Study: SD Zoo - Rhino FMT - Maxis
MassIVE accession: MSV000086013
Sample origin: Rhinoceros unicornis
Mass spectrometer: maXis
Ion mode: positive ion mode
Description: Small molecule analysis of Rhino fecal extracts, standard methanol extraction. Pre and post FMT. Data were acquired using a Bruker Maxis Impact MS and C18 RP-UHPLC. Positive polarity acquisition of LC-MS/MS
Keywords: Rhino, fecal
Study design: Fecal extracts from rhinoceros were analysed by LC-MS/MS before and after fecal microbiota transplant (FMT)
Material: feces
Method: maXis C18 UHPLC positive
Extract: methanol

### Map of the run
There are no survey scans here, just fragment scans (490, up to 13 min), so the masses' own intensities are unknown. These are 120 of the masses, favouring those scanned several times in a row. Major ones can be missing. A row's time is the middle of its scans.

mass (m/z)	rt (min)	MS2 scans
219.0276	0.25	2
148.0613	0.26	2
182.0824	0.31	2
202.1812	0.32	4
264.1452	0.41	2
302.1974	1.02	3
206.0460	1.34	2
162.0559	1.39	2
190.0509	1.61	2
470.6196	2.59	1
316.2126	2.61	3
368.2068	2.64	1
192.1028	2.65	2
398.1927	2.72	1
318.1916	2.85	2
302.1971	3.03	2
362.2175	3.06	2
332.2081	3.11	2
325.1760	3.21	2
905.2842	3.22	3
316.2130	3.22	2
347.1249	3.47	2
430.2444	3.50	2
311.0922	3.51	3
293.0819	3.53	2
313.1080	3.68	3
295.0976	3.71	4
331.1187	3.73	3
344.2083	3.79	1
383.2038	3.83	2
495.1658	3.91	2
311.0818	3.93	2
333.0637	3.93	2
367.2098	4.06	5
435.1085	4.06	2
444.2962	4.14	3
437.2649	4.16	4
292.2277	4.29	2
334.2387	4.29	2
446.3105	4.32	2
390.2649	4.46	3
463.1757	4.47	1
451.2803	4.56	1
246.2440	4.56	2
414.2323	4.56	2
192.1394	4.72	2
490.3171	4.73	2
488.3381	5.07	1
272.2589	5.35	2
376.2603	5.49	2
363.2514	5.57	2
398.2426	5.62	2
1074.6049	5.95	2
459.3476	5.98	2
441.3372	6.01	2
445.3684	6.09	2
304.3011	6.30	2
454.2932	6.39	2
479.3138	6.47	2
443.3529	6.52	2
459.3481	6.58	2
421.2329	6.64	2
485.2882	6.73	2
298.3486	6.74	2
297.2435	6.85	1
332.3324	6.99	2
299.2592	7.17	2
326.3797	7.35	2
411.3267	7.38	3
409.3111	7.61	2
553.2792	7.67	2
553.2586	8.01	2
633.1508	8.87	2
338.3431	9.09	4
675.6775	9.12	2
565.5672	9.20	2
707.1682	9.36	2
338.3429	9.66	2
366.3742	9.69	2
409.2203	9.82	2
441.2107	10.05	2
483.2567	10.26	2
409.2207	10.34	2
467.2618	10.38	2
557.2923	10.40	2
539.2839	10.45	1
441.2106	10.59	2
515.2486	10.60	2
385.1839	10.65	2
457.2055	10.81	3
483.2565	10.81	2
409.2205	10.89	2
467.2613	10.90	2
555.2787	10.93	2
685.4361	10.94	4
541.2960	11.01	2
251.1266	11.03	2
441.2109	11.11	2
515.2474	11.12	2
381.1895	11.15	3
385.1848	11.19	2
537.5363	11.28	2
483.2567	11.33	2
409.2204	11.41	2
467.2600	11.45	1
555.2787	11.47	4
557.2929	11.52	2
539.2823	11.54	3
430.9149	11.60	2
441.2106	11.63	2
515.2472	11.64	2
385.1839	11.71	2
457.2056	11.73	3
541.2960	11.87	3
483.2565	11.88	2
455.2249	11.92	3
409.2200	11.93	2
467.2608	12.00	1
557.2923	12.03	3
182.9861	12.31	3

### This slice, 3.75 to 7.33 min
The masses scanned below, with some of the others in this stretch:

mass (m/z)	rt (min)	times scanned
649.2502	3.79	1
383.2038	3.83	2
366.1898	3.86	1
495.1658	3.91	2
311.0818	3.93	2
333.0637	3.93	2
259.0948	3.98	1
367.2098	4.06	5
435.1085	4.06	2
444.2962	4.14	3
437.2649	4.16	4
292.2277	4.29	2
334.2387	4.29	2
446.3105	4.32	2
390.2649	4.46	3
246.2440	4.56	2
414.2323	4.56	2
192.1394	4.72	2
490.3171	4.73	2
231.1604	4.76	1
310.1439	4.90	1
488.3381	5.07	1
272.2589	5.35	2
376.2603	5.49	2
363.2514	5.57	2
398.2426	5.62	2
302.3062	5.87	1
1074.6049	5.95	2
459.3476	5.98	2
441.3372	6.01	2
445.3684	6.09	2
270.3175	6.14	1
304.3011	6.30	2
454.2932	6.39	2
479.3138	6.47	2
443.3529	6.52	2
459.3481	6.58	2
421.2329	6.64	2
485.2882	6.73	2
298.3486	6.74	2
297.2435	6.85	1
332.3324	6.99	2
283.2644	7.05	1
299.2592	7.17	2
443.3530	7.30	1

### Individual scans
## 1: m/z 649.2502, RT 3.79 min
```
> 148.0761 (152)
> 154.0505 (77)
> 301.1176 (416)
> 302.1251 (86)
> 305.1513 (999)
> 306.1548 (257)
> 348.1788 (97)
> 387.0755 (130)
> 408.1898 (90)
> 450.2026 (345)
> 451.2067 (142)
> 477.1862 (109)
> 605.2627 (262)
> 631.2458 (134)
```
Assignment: Losses from the precursor: H2O to 631.2458, CO2 to 605.2627. Ranked ion formulas (unconfirmed): C27H41N2O16+ 0.11. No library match.

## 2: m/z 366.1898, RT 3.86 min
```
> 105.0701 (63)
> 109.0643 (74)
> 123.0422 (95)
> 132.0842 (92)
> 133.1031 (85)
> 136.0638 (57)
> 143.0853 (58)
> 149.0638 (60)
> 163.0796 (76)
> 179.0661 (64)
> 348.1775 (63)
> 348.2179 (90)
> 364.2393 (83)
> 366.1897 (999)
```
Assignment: The ion is C17H29NNaO6+. This ion alone may not settle the call.

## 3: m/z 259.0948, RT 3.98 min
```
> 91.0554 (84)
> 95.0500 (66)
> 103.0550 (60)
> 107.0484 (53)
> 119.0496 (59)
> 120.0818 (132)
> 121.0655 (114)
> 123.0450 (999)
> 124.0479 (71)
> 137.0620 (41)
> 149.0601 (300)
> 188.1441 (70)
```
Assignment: Ranked ion formulas (unconfirmed): C10H15N2O6+ 0.17. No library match.

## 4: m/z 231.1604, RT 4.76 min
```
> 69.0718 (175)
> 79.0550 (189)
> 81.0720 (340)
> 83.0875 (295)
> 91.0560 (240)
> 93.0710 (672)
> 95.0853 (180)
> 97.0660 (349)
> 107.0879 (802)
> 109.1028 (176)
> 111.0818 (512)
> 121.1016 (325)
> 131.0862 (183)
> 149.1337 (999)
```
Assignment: Likely formula C12H22O4 ([M+H]+, ion C12H23O4+). Confidence 0.96.
Annotated peaks:
  149.1337 C11H17+
  131.0862 C10H11+
  121.1016 C9H13+
  111.0818 C7H11O+
  109.1028 C8H13+
  107.0879 C8H11+
  97.0660 C6H9O+
  95.0853 C7H11+
  93.0710 C7H9+
  91.0560 C7H7+
  83.0875 C6H11+
  81.0720 C6H9+
  79.0550 C6H7+
  69.0718 C5H9+

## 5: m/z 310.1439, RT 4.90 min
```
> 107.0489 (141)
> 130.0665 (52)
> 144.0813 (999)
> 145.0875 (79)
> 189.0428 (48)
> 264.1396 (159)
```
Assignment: Likely formula C19H19NO3 ([M+H]+, ion C19H20NO3+). Confidence 0.90.
Annotated peaks:
  264.1396 C18H18NO+ (loss of CH2O2)
  144.0813 C10H10N+
  130.0665 C9H8N+
  107.0489 C7H7O+

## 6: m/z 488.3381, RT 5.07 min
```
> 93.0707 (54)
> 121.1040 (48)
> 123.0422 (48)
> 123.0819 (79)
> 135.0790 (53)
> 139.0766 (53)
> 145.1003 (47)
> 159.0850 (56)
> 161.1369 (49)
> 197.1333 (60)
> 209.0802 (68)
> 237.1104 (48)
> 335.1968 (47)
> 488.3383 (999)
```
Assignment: Best ion formula, uncertain: C29H46NO5+.

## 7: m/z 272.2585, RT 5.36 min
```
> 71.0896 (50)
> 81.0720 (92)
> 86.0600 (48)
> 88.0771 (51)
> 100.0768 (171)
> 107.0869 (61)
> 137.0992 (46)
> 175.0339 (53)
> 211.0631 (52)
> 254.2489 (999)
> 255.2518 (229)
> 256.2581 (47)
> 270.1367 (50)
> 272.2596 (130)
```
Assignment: Likely formula C16H33NO2 ([M+H]+, ion C16H34NO2+). Confidence 0.79.
Annotated peaks:
  272.2596 C16H34NO2+ (precursor)
  254.2489 C16H32NO+ (loss of H2O)
  107.0869 C8H11+
  100.0768 C5H10NO+
  88.0771 C4H10NO+
  86.0600 C4H8NO+
  81.0720 C6H9+
Structure candidates for C16H33NO2 [M+H]+, most likely first:
  11% CCCCCCCCCCCCN1CCOC(O)C1 (in silico)
  89% something else

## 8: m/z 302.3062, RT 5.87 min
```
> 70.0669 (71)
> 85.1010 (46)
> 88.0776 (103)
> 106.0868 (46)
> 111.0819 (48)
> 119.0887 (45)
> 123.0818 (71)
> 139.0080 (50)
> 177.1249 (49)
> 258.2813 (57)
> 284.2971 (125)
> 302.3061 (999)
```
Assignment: The ion is C18H40NO2+. Confidence 1.00.
Annotated peaks:
  302.3061 C18H40NO2+ (precursor)
  284.2971 C18H38NO+ (loss of H2O)
  258.2813 C16H36NO+ (loss of C2H4O)
  111.0819 C7H11O+
  85.1010 C6H13+

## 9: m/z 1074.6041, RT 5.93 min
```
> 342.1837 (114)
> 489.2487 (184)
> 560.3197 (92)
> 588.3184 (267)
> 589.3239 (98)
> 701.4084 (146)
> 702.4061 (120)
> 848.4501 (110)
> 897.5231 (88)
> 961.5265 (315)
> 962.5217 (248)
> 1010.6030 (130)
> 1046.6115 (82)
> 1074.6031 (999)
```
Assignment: Likely formula C56H83N9O10S ([M+H]+, ion C56H84N9O10S+). Confidence 0.97.
Structure candidates for C56H83N9O10S [M+H]+, most likely first:
  49% CCC(C)C1N=C(O)C(CC(C)C)N=C(O)C(CC[S+](C)[O-])N=C(O)C(C(C)CC)N=C(O)C(C(C)C)N=C(O)C(Cc2ccccc2)N=C(O)C(Cc2ccccc2)N=C(O)C2CCCN2C(=O)C2CCCN2C1=O
  18% Cyclolinopeptide C, CCC(C)C1NC(=O)C(CC[S+](C)[O-])NC(=O)C(C(C)CC)NC(=O)C(C(C)C)NC(=O)C(Cc2ccccc2)NC(=O)C(Cc2ccccc2)NC(=O)C2CCCN2C(=O)C2CCCN2C(=O)C(C(C)CC)NC1=O
  33% something else

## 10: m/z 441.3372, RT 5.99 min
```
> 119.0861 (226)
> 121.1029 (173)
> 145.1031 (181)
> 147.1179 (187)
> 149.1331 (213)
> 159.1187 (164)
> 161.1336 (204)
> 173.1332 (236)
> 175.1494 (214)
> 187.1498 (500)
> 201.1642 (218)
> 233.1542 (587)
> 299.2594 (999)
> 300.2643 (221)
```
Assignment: The ion is C29H45O3+. Confidence 1.00.
Annotated peaks:
  299.2594 C18H35O3+
  233.1542 C15H21O2+
  201.1642 C15H21+
  187.1498 C14H19+
  175.1494 C13H19+
  173.1332 C13H17+
  161.1336 C12H17+
  159.1187 C12H15+
  149.1331 C11H17+
  147.1179 C11H15+
  145.1031 C11H13+
  121.1029 C9H13+
  119.0861 C9H11+
Structure candidates for C29H44O3 [M+H]+, most likely first:
  12% Akebonic Acid, C=C1CCC2(C(=O)O)CCC3(C)C(=CCC4C5(C)CCC(O)C(C)(C)C5CCC43C)C2C1
  88% something else

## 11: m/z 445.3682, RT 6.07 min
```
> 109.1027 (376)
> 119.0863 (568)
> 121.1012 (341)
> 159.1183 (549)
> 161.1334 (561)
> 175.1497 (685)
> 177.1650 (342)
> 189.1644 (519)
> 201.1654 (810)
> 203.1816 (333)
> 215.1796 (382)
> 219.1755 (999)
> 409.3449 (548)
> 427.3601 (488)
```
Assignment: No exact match. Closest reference: 5beta-Cholestane-3alpha,7alpha,26-triol, CC(CO)CCCC(C)C1CCC2C3C(O)CC4CC(O)CCC4(C)C3CCC12C ([M+H-H2O]+ 403.3571), shifted by +42.0106 (+C2H2O). Ion formula C29H49O3+. The formula is firmer than the structure.
Annotated peaks:
  427.3601 C29H47O2+ (loss of H2O)
  409.3449 C29H45O+ (loss of 2 H2O)
  219.1755 C15H23O+
  215.1796 C16H23+
  203.1816 C15H23+
  201.1654 C15H21+
  189.1644 C14H21+
  177.1650 C13H21+
  175.1497 C13H19+
  161.1334 C12H17+
  159.1183 C12H15+
  121.1012 C9H13+
  119.0863 C9H11+
  109.1027 C8H13+

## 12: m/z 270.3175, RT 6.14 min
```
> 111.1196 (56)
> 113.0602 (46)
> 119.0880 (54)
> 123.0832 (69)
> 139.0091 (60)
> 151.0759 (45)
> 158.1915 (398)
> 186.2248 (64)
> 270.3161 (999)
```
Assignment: Best ion formula, uncertain: C18H40N+. Confidence 0.81.
Annotated peaks:
  270.3161 C18H40N+ (precursor)
  186.2248 C12H28N+ (loss of C6H12)
  158.1915 C10H24N+
  111.1196 C8H15+

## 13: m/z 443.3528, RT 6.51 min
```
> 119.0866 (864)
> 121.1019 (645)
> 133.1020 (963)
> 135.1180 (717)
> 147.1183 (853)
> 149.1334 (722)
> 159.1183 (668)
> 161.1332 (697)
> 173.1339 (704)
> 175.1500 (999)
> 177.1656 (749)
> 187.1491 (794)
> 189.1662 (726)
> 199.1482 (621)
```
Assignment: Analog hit: Soyaspongenol C | CC1(C)C=CC2(C)CCC3(C)C(=CCC4C5(C)CCC(O)C(C)(CO)C5CCC43C)C2C1 | [M+H]+ | delta +1.9793 | +O -CH2. Likely C29H46O3, observed as [M+H]+. Treat the relationship as a lead only.
Annotated peaks:
  199.1482 C15H19+
  189.1662 C14H21+
  187.1491 C14H19+
  177.1656 C13H21+
  175.1500 C13H19+
  173.1339 C13H17+
  161.1332 C12H17+
  159.1183 C12H15+
  149.1334 C11H17+
  147.1183 C11H15+
  135.1180 C10H15+
  133.1020 C10H13+
  121.1019 C9H13+
  119.0866 C9H11+

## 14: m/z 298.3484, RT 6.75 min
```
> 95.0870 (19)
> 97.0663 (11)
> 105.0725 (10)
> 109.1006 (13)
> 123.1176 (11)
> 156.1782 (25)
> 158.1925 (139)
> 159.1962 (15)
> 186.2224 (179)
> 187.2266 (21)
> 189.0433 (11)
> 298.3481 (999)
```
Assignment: The ion is C20H44N+. Confidence 1.00.
Annotated peaks:
  298.3481 C20H44N+ (precursor)
  186.2224 C12H28N+
  158.1925 C10H24N+

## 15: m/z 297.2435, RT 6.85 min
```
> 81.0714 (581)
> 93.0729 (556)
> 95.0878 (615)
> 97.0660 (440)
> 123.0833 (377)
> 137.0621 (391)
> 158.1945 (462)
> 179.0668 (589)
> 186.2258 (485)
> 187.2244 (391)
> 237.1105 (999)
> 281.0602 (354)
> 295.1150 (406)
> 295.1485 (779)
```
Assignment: Likely formula C18H32O3 ([M+H]+, ion C18H33O3+). Some main peaks are unassigned, so the spectrum may be mixed.

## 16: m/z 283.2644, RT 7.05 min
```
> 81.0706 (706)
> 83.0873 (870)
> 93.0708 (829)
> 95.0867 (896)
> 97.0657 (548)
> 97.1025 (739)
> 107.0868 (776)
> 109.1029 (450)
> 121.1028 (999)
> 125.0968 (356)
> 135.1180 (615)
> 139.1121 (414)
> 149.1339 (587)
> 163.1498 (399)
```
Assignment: The ion is C18H35O2+. Confidence 1.00.
Annotated peaks:
  149.1339 C11H17+
  139.1121 C9H15O+
  135.1180 C10H15+
  125.0968 C8H13O+
  121.1028 C9H13+
  109.1029 C8H13+
  107.0868 C8H11+
  97.1025 C7H13+
  97.0657 C6H9O+
  95.0867 C7H11+
  93.0708 C7H9+
  83.0873 C6H11+
  81.0706 C6H9+

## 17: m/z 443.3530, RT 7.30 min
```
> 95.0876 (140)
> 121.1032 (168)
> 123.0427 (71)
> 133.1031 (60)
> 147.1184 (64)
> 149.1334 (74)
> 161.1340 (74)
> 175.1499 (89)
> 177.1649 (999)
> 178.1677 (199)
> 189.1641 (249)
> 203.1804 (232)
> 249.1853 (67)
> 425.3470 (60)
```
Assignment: Likely formula C29H46O3 ([M+H]+, ion C29H47O3+). Confidence 0.85.
Annotated peaks:
  425.3470 C29H45O2+ (loss of H2O)
  249.1853 C16H25O2+
  203.1804 C15H23+
  189.1641 C14H21+
  177.1649 C13H21+
  175.1499 C13H19+
  161.1340 C12H17+
  149.1334 C11H17+
  147.1184 C11H15+
  133.1031 C10H13+
  121.1032 C9H13+
  95.0876 C7H11+

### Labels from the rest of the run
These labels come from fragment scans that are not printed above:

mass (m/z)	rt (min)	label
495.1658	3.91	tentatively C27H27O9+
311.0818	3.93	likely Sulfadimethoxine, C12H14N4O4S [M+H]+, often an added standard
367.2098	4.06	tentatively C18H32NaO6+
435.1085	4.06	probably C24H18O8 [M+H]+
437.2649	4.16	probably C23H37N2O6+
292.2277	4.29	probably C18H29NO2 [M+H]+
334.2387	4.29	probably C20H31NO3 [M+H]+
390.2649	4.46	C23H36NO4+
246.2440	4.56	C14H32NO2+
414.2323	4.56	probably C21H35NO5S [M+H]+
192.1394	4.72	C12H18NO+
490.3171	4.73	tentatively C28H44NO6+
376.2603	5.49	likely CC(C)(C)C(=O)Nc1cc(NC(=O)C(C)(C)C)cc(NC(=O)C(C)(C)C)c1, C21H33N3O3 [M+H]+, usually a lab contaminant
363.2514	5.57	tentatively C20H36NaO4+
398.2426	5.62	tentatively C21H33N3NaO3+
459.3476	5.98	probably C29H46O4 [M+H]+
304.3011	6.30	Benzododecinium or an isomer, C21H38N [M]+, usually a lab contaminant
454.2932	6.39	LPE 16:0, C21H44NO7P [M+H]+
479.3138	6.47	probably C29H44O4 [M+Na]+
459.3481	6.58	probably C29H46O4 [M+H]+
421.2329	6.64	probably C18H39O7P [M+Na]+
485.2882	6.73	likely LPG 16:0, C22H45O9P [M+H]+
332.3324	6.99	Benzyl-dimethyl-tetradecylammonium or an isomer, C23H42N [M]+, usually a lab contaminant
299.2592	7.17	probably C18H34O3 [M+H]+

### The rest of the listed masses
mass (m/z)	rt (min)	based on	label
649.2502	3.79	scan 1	not assigned
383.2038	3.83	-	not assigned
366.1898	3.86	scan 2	probably C17H29NNaO6+
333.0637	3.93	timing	probably [M+Na]+ of the molecule that gives 311.0818 (likely Sulfadimethoxine), often an added standard
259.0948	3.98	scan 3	not assigned
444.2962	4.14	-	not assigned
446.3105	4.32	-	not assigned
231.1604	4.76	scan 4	probably C12H22O4 [M+H]+
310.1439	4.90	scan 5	probably C19H19NO3 [M+H]+
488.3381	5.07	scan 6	tentatively C29H46NO5+
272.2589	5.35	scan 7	probably C16H33NO2 [M+H]+
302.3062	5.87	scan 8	C18H40NO2+
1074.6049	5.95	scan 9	probably C56H83N9O10S [M+H]+
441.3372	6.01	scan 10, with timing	probably [M+H-H2O]+ of the molecule that gives 459.3476 (C29H46O4)
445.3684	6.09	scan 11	C29H49O3+
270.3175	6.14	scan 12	tentatively C18H40N+
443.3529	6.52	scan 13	probably C29H46O3 [M+H]+
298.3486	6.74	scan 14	C20H44N+
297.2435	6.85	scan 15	probably C18H32O3 [M+H]+ (the spectrum may be mixed)
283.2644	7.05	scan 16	C18H35O2+
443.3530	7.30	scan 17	probably C29H46O3 [M+H]+

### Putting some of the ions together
- At 3.93 min, 2 masses probably come from one molecule, likely Sulfadimethoxine (C12H14N4O4S), often an added standard: 311.0818 [M+H]+ and 333.0637 [M+Na]+.
- At 5.98 min, 2 masses probably come from one molecule, C29H46O4: 459.3476 [M+H]+ and 441.3372 [M+H-H2O]+.